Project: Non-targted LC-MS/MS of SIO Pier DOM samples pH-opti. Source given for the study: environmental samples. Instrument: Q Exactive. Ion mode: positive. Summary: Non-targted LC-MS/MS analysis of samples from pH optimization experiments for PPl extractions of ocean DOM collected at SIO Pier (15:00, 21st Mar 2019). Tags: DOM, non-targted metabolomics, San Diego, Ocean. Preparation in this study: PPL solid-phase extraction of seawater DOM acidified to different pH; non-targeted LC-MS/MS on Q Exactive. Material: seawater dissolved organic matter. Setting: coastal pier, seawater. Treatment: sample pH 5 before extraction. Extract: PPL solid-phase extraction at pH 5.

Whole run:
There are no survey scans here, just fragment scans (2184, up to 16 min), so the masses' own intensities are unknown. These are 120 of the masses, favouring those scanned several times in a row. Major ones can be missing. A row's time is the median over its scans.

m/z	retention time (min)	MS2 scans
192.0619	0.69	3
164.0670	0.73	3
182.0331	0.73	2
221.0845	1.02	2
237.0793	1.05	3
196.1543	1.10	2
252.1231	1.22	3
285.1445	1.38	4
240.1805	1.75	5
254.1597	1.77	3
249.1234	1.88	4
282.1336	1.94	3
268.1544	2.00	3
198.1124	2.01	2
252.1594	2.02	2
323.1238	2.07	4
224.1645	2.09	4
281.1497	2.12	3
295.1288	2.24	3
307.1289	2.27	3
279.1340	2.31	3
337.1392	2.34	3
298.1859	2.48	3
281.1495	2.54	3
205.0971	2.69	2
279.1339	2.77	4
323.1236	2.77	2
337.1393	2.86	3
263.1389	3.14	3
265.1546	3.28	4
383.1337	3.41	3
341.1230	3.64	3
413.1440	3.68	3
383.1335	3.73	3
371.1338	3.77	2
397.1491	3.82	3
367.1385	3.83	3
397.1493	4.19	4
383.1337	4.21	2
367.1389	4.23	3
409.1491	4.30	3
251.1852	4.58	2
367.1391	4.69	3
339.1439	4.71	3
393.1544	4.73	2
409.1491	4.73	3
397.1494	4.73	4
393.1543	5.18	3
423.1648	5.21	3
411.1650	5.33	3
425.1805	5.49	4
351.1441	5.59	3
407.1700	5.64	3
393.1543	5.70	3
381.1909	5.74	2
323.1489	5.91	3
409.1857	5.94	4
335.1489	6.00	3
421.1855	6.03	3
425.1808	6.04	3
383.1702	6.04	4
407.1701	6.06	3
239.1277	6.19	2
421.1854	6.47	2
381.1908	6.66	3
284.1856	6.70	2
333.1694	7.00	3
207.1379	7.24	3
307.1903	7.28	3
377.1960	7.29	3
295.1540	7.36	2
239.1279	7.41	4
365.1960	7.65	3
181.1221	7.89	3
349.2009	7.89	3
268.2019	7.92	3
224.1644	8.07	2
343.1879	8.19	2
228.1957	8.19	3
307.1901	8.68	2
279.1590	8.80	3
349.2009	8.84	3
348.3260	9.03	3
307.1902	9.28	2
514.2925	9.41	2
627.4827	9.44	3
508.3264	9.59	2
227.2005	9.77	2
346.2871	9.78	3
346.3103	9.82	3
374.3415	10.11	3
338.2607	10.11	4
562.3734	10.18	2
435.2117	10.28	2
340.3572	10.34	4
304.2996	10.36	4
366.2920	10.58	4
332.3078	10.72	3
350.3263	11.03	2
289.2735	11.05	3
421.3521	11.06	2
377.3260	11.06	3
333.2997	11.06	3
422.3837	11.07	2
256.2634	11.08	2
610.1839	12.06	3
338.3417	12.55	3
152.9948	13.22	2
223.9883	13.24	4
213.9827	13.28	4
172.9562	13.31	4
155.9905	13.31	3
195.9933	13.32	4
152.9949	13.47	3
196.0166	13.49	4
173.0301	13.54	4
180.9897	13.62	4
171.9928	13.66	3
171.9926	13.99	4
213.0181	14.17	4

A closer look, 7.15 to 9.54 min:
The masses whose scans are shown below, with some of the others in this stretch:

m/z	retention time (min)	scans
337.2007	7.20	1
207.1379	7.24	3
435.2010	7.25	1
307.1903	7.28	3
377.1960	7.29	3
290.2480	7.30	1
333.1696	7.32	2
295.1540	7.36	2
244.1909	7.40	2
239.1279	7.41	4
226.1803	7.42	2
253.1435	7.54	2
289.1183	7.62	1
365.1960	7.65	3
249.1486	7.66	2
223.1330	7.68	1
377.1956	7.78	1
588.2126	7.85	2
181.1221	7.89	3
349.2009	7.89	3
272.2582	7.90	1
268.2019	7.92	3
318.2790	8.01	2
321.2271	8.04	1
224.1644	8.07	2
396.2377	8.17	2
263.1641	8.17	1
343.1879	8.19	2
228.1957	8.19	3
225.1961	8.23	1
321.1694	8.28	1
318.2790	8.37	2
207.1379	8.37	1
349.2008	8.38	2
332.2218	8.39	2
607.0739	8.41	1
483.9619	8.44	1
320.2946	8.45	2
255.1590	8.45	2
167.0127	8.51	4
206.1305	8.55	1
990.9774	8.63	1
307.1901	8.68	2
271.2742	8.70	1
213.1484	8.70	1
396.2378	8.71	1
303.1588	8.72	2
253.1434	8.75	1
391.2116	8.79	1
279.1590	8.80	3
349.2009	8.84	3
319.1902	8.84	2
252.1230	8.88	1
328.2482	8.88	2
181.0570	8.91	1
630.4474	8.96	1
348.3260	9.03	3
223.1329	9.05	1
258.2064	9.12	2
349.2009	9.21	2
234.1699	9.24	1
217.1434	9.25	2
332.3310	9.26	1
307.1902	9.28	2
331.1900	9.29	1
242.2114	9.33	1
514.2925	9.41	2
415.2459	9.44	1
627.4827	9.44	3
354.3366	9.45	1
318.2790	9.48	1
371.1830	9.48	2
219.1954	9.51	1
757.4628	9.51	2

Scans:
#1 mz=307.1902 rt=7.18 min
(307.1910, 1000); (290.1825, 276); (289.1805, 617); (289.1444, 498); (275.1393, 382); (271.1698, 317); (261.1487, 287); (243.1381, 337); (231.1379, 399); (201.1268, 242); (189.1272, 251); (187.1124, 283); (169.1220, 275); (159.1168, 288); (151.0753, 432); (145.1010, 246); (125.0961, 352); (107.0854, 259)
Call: Composition C18H27O4+; not identified further.
Annotated peaks: m/z 307.1910 precursor; m/z 271.1698 C18H23O2+; m/z 261.1487 C16H21O3+; m/z 243.1381 C16H19O2+; m/z 231.1379 C15H19O2+; m/z 201.1268 C14H17O+; m/z 189.1272 C13H17O+; m/z 187.1124 C13H15O+; m/z 169.1220 C10H17O2+; m/z 159.1168 C12H15+; m/z 151.0753 C9H11O2+; m/z 145.1010 C11H13+; m/z 125.0961 C8H13O+; m/z 107.0854 C8H11+

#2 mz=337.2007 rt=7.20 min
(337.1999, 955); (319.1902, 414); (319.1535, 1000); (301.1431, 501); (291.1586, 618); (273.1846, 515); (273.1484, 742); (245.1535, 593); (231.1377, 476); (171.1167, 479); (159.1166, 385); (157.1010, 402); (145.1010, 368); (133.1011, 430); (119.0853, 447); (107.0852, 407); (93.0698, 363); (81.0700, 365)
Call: Composition C19H29O5+; not identified further. Another ion of the same compound would help confirm this.
Annotated peaks: m/z 337.1999 precursor; m/z 319.1902 C19H27O4+; m/z 291.1586 C17H23O4+; m/z 273.1846 C18H25O2+; m/z 273.1484 C17H21O3+; m/z 245.1535 C16H21O2+; m/z 231.1377 C15H19O2+; m/z 171.1167 C13H15+; m/z 159.1166 C12H15+; m/z 157.1010 C12H13+; m/z 145.1010 C11H13+; m/z 133.1011 C10H13+; m/z 119.0853 C9H11+; m/z 107.0852 C8H11+; m/z 93.0698 C7H9+; m/z 81.0700 C6H9+

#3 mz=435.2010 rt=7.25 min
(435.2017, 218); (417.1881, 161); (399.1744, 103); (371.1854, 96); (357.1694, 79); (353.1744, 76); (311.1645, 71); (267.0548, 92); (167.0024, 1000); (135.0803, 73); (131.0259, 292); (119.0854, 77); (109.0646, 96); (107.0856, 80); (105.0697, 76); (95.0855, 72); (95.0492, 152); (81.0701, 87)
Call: Likely formula C23H30O8 ([M+H]+, ion C23H31O8+). Some main peaks are unassigned, so the spectrum may be mixed.

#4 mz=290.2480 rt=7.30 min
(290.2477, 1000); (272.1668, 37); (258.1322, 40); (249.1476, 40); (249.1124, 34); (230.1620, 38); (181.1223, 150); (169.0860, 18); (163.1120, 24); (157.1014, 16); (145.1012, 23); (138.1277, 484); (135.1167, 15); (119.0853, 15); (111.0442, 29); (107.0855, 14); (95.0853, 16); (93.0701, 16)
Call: Fragments with one fitting formula: 163.1120 C11H15O+, 138.1277 C9H16N+.

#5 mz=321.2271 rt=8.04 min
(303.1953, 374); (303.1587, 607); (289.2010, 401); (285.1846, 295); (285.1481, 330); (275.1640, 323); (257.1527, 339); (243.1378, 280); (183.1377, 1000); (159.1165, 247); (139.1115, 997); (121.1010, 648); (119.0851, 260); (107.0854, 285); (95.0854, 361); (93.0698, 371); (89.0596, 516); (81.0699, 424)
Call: Likely formula C16H32O6 ([M+H]+, ion C16H33O6+).
Annotated peaks: m/z 289.2010 C15H29O5+; m/z 159.1165 C12H15+; m/z 139.1115 C9H15O+; m/z 121.1010 C9H13+; m/z 119.0851 C9H11+; m/z 107.0854 C8H11+; m/z 95.0854 C7H11+; m/z 93.0698 C7H9+; m/z 89.0596 C4H9O2+; m/z 81.0699 C6H9+

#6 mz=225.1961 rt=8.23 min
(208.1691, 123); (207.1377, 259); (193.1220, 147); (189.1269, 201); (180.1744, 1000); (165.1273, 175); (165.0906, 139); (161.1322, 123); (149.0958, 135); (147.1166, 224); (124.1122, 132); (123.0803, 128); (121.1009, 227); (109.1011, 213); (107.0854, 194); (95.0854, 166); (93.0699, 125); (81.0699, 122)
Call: Composition C13H25N2O+; not identified further. A better scan would help confirm this.
Annotated peaks: m/z 208.1691 C13H22NO+; m/z 180.1744 C12H22N+; m/z 165.1273 C11H17O+; m/z 161.1322 C12H17+; m/z 147.1166 C11H15+; m/z 124.1122 C8H14N+; m/z 123.0803 C8H11O+; m/z 121.1009 C9H13+; m/z 109.1011 C8H13+; m/z 107.0854 C8H11+; m/z 95.0854 C7H11+; m/z 93.0699 C7H9+; m/z 81.0699 C6H9+

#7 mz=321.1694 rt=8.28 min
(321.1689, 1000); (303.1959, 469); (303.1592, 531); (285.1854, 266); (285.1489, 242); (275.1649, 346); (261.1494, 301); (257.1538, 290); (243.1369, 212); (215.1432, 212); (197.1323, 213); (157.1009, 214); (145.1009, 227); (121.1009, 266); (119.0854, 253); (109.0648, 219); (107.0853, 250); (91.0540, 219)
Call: Likely formula C18H24O5 ([M+H]+, ion C18H25O5+).
Annotated peaks: m/z 321.1689 precursor; m/z 303.1592 C18H23O4+; m/z 285.1489 C18H21O3+; m/z 275.1649 C17H23O3+; m/z 257.1538 C17H21O2+; m/z 243.1369 C16H19O2+; m/z 215.1432 C15H19O+; m/z 197.1323 C15H17+; m/z 157.1009 C12H13+; m/z 145.1009 C11H13+; m/z 121.1009 C9H13+; m/z 119.0854 C9H11+; m/z 109.0648 C7H9O+; m/z 107.0853 C8H11+; m/z 91.0540 C7H7+

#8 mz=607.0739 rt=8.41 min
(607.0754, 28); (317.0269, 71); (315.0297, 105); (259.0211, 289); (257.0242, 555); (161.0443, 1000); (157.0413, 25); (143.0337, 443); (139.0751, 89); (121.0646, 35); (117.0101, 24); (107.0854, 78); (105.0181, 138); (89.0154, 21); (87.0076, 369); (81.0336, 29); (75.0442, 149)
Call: Fragments with one fitting formula: 161.0443 C6H9O5+, 143.0337 C6H7O4+, 139.0751 C8H11O2+, 107.0854 C8H11+, 105.0181 C3H5O4+, 87.0076 C3H3O3+, 75.0442 C3H7O2+.

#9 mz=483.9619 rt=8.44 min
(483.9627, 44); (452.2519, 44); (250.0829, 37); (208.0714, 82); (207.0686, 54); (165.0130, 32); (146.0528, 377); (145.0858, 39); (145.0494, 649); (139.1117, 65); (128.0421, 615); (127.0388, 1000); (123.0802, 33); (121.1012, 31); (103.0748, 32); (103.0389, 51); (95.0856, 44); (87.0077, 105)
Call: Fragments with one fitting formula: 145.0494 C6H9O4+, 139.1117 C9H15O+, 127.0388 C6H7O3+, 103.0389 C4H7O3+, 87.0077 C3H3O3+.

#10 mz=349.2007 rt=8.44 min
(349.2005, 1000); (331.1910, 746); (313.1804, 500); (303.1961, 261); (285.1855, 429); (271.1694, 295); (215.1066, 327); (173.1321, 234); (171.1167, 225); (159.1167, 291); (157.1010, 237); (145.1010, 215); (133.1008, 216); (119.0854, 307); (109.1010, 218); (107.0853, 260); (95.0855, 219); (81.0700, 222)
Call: Likely formula C20H28O5 ([M+H]+, ion C20H29O5+).
Annotated peaks: m/z 349.2005 precursor; m/z 331.1910 C20H27O4+; m/z 313.1804 C20H25O3+; m/z 303.1961 C19H27O3+; m/z 285.1855 C19H25O2+; m/z 271.1694 C18H23O2+; m/z 215.1066 C14H15O2+; m/z 173.1321 C13H17+; m/z 171.1167 C13H15+; m/z 159.1167 C12H15+; m/z 157.1010 C12H13+; m/z 145.1010 C11H13+; m/z 133.1008 C10H13+; m/z 119.0854 C9H11+; m/z 109.1010 C8H13+; m/z 107.0853 C8H11+; m/z 95.0855 C7H11+; m/z 81.0700 C6H9+

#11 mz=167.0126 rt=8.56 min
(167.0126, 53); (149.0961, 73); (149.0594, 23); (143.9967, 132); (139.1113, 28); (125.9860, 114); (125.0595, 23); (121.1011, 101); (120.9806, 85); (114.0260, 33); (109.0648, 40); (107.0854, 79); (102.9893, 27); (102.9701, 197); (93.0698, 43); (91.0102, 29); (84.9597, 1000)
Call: Likely inorganic or metal-containing ion.

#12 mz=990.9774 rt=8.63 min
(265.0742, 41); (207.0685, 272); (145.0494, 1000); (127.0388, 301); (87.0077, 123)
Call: Fragments with one fitting formula: 145.0494 C6H9O4+, 127.0388 C6H7O3+, 87.0077 C3H3O3+.

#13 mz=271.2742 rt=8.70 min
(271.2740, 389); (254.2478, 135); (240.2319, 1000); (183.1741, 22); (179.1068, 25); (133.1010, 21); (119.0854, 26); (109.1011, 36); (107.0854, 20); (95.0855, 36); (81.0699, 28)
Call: Tentatively N-[3-(methylamino)propyl]dodecanamide, CCCCCCCCCCCC(=O)NCCCNC or a related isomer (C16H34N2O, [M+H]+).
Annotated peaks: m/z 271.2740 precursor; m/z 254.2478 C16H32NO+; m/z 240.2319 C15H30NO+

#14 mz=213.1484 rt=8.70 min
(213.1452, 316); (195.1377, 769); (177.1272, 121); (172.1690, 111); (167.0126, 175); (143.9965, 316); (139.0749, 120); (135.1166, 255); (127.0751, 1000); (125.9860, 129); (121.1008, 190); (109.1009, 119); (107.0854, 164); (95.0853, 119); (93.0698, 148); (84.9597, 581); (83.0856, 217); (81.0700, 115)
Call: Likely formula C12H20O3 ([M+H]+, ion C12H21O3+).
Annotated peaks: m/z 195.1377 C12H19O2+; m/z 177.1272 C12H17O+; m/z 139.0749 C8H11O2+; m/z 135.1166 C10H15+; m/z 127.0751 C7H11O2+; m/z 121.1008 C9H13+; m/z 109.1009 C8H13+; m/z 107.0854 C8H11+; m/z 95.0853 C7H11+; m/z 93.0698 C7H9+; m/z 83.0856 C6H11+; m/z 81.0700 C6H9+

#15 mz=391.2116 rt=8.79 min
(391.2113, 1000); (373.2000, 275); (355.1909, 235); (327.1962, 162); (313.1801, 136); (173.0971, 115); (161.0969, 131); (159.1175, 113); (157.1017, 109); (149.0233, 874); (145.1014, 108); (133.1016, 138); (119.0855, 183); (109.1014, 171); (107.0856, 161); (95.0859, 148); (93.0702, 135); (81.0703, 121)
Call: Likely formula C22H30O6 ([M+H]+, ion C22H31O6+).
Possible structures for C22H30O6 [M+H]+ (probability): 0.26 Neoquassin, COC1=CC(C)C2CC3OC(O)CC4C(C)=C(OC)C(=O)C(C2(C)C1=O)C34C; 0.74 none of these
Annotated peaks: m/z 391.2113 precursor; m/z 373.2000 C22H29O5+; m/z 355.1909 C22H27O4+; m/z 313.1801 C20H25O3+; m/z 161.0969 C11H13O+; m/z 159.1175 C12H15+; m/z 157.1017 C12H13+; m/z 149.0233 C8H5O3+; m/z 145.1014 C11H13+; m/z 133.1016 C10H13+; m/z 119.0855 C9H11+; m/z 109.1014 C8H13+; m/z 107.0856 C8H11+; m/z 95.0859 C7H11+; m/z 93.0702 C7H9+; m/z 81.0703 C6H9+

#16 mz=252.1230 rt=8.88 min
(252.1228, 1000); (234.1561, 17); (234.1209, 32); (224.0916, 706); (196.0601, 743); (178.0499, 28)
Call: Likely CCOC(=O)c1cc(C(=O)OCC)c(C)nc1C (C13H17NO4, [M+H]+).
Possible structures for C13H17NO4 [M+H]+ (probability): 0.73 CCOC(=O)c1cc(C(=O)OCC)c(C)nc1C; 0.08 diethyl 2-ethylpyridine-3,5-dicarboxylate, CCOC(=O)c1cnc(CC)c(C(=O)OCC)c1; 0.19 none of these
Annotated peaks: m/z 252.1228 precursor; m/z 224.0916 C11H14NO4+; m/z 196.0601 C9H10NO4+

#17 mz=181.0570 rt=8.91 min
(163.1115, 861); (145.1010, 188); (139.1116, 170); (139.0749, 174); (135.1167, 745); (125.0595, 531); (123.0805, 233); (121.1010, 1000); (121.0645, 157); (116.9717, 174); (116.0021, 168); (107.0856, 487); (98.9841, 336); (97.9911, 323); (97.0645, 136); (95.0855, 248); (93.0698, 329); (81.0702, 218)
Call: Fragments with one fitting formula: 121.0645 C8H9O+, 107.0856 C8H11+.

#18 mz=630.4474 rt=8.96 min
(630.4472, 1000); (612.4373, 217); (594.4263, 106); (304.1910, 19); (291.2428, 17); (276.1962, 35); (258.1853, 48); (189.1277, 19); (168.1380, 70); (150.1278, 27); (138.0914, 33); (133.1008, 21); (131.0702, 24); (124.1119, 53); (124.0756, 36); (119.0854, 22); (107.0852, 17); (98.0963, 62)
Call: Likely formula C36H59N3O6 ([M+H]+, ion C36H60N3O6+).
Annotated peaks: m/z 630.4472 precursor; m/z 612.4373 C36H58N3O5+; m/z 594.4263 C36H56N3O4+; m/z 304.1910 C18H26NO3+; m/z 291.2428 C18H31N2O+; m/z 276.1962 C17H26NO2+; m/z 258.1853 C17H24NO+; m/z 189.1277 C13H17O+; m/z 168.1380 C10H18NO+; m/z 150.1278 C10H16N+; m/z 138.0914 C8H12NO+; m/z 133.1008 C10H13+; m/z 131.0702 C6H11O3+; m/z 124.1119 C8H14N+; m/z 124.0756 C7H10NO+; m/z 119.0854 C9H11+; m/z 107.0852 C8H11+; m/z 98.0963 C6H12N+

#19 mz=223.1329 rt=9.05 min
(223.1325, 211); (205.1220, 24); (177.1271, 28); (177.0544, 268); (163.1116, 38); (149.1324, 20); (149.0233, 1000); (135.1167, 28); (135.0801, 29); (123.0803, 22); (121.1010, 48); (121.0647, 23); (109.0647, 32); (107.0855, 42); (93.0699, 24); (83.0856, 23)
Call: Likely formula C13H18O3 ([M+H]+, ion C13H19O3+). Some main peaks are unassigned, so the spectrum may be mixed.

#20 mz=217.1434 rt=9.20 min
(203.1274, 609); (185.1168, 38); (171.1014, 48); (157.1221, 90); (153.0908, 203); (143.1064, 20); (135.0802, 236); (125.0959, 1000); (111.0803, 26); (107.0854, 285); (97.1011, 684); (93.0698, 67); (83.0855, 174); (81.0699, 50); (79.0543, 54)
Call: Likely Dimethyl azelate, COC(=O)CCCCCCCC(=O)OC (C11H20O4, [M+H]+).
Possible structures for C11H20O4 [M+H]+ (probability): 0.71 Dimethyl azelate, COC(=O)CCCCCCCC(=O)OC; 0.04 10-Methoxy-10-oxodecanoic acid, COC(=O)CCCCCCCCC(=O)O; 0.25 none of these
Annotated peaks: m/z 203.1274 C10H19O4+; m/z 171.1014 C9H15O3+; m/z 157.1221 C9H17O2+ (*CCCCCCCC(=O)OC); m/z 153.0908 C9H13O2+; m/z 135.0802 C9H11O+; m/z 125.0959 C8H13O+; m/z 107.0854 C8H11+; m/z 97.1011 C7H13+; m/z 93.0698 C7H9+; m/z 83.0855 C6H11+; m/z 81.0699 C6H9+; m/z 79.0543 C6H7+

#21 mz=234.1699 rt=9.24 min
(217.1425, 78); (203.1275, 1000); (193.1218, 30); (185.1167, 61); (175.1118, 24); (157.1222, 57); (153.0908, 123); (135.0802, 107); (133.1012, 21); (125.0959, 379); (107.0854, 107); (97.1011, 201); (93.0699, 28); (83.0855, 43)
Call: Appears at about the same time as scan 20, and together they fit one molecule, C11H20O4, as [M+H]+ there and [M+NH4]+ here. Tentatively Dimethyl azelate, COC(=O)CCCCCCCC(=O)OC (C11H20O4, [M+NH4]+).
Possible structures for C11H20O4 [M+NH4]+ (probability): 0.52 Dimethyl azelate, COC(=O)CCCCCCCC(=O)OC; 0.06 10-Methoxy-10-oxodecanoic acid, COC(=O)CCCCCCCCC(=O)O; 0.42 none of these
Annotated peaks: m/z 217.1425 C11H21O4+; m/z 203.1275 C10H19O4+; m/z 185.1167 C10H17O3+; m/z 157.1222 C9H17O2+; m/z 153.0908 C9H13O2+; m/z 135.0802 C9H11O+; m/z 125.0959 C8H13O+; m/z 107.0854 C8H11+; m/z 97.1011 C7H13+; m/z 83.0855 C6H11+

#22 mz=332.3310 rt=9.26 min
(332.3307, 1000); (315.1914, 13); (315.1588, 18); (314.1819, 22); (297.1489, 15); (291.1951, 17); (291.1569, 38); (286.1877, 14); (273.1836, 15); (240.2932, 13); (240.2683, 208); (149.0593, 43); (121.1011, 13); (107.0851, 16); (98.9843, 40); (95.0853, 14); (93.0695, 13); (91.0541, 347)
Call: [M]+ of C23H42N; probably Benzyl-dimethyl-tetradecylammonium, CCCCCCCCCCCCCC[N+](C)(C)Cc1ccccc1 or a near isomer. Likely class: Benzene and substituted derivatives.
Possible structures for C23H42N [M]+ (probability): 0.44 Benzyl-dimethyl-tetradecylammonium, CCCCCCCCCCCCCC[N+](C)(C)Cc1ccccc1; 0.56 none of these
Annotated peaks: m/z 332.3307 precursor; m/z 240.2683 C16H34N+; m/z 107.0851 C8H11+; m/z 95.0853 C7H11+; m/z 91.0541 C7H7+

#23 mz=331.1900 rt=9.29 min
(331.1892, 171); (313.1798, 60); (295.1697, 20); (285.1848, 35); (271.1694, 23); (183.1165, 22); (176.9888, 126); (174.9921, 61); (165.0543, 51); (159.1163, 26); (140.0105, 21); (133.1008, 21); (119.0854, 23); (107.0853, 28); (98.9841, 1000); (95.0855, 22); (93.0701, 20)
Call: Composition C20H27O4+; not identified further. Some main peaks are unassigned, so the spectrum may be mixed.

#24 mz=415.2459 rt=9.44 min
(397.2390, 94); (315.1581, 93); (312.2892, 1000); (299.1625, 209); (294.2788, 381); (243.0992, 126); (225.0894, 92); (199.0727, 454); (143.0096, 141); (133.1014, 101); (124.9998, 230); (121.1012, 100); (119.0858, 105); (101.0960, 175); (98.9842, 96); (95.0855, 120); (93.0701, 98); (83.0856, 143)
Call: Fragments with one fitting formula: 133.1014 C10H13+, 121.1012 C9H13+, 119.0858 C9H11+, 101.0960 C6H13O+, 95.0855 C7H11+, 93.0701 C7H9+, 83.0856 C6H11+.

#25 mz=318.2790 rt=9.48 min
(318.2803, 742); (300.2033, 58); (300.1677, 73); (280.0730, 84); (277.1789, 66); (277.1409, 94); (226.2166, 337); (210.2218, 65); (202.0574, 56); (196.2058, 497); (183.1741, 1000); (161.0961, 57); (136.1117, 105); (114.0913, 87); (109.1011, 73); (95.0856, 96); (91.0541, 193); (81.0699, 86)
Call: Best ion formula, uncertain: C21H36NO+. The call may need more than this one scan.
Annotated peaks: m/z 318.2803 precursor; m/z 226.2166 C14H28NO+; m/z 210.2218 C14H28N+; m/z 196.2058 C13H26N+; m/z 183.1741 C12H23O+; m/z 161.0961 C11H13O+; m/z 136.1117 C9H14N+; m/z 114.0913 C6H12NO+; m/z 109.1011 C8H13+; m/z 95.0856 C7H11+; m/z 91.0541 C7H7+; m/z 81.0699 C6H9+

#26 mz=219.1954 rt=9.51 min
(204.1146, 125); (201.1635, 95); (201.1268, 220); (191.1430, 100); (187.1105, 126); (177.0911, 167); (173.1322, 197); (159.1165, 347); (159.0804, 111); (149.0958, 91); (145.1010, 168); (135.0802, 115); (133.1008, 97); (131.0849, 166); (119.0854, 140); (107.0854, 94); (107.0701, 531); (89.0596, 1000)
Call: Likely formula C12H26O3 ([M+H]+, ion C12H27O3+).

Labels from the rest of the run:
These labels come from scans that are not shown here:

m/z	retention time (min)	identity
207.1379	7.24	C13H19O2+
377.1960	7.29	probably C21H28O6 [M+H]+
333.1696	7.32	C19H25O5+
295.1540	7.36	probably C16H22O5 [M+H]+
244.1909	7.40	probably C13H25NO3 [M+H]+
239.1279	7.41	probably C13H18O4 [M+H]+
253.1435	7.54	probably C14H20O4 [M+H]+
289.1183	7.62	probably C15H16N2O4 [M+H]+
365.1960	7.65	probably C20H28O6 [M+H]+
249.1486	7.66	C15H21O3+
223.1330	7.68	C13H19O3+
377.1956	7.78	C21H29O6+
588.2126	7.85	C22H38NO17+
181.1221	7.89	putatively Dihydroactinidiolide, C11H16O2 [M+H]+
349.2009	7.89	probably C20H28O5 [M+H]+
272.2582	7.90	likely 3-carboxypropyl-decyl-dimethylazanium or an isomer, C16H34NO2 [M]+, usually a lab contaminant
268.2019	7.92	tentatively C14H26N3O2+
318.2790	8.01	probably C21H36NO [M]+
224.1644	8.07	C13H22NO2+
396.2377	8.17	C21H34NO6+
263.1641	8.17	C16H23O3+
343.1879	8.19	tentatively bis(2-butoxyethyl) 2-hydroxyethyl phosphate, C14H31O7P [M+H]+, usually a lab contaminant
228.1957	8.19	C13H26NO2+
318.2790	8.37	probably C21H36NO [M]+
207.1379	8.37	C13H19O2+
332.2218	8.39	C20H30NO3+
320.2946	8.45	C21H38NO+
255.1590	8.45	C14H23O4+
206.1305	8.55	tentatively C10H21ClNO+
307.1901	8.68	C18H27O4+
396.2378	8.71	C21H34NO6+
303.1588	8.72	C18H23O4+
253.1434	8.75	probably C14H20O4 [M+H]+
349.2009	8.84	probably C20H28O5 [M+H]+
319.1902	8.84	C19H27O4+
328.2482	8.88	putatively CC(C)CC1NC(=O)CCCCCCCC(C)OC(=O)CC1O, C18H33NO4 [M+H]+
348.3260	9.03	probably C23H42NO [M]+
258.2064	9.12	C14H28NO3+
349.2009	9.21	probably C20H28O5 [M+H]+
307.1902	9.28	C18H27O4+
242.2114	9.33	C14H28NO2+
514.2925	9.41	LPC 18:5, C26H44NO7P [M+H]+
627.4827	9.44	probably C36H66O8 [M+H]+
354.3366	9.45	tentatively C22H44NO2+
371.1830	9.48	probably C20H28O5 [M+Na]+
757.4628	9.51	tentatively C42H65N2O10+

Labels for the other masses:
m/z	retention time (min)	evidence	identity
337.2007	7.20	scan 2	probably C19H29O5+
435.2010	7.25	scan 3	probably C23H30O8 [M+H]+ (the spectrum may be mixed)
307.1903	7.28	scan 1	C18H27O4+
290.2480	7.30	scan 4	unknown
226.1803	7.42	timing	probably [M+H-H2O]+ of the molecule that gives 244.1909 (C13H25NO3)
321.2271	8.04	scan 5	probably C16H32O6 [M+H]+
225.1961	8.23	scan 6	probably C13H25N2O+
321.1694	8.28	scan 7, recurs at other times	probably C18H24O5 [M+H]+ (perhaps background, or a peak's tail)
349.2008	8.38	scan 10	probably C20H28O5 [M+H]+
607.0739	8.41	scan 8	unknown
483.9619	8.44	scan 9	unknown
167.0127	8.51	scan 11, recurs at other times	probably an inorganic or metal-containing ion (perhaps background, or a peak's tail)
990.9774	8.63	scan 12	unknown
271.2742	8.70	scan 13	tentatively N-[3-(methylamino)propyl]dodecanamide or an isomer, C16H34N2O [M+H]+, usually a lab contaminant
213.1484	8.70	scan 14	probably C12H20O3 [M+H]+
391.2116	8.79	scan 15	probably C22H30O6 [M+H]+
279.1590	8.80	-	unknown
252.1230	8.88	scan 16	likely CCOC(=O)c1cc(C(=O)OCC)c(C)nc1C, C13H17NO4 [M+H]+
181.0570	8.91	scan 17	unknown
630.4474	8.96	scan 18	probably C36H59N3O6 [M+H]+
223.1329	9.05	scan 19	probably C13H18O3 [M+H]+ (the spectrum may be mixed)
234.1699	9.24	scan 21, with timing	probably [M+NH4]+ of the molecule that gives 217.1434 (likely Dimethyl azelate)
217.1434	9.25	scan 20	likely Dimethyl azelate, C11H20O4 [M+H]+
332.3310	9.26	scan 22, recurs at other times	likely Benzyl-dimethyl-tetradecylammonium or an isomer, C23H42N [M]+, usually a lab contaminant (perhaps background, or a peak's tail)
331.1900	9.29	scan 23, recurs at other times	probably C20H27O4+ (the spectrum may be mixed) (perhaps background, or a peak's tail)
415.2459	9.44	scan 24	unknown
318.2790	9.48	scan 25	tentatively C21H36NO+
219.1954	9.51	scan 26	probably C12H26O3 [M+H]+

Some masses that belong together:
- At 7.40 min, 2 masses probably come from one molecule, C13H25NO3: 244.1909 [M+H]+ and 226.1803 [M+H-H2O]+.
- At 9.25 min, 2 masses probably come from one molecule, likely Dimethyl azelate (C11H20O4): 217.1434 [M+H]+ and 234.1699 [M+NH4]+.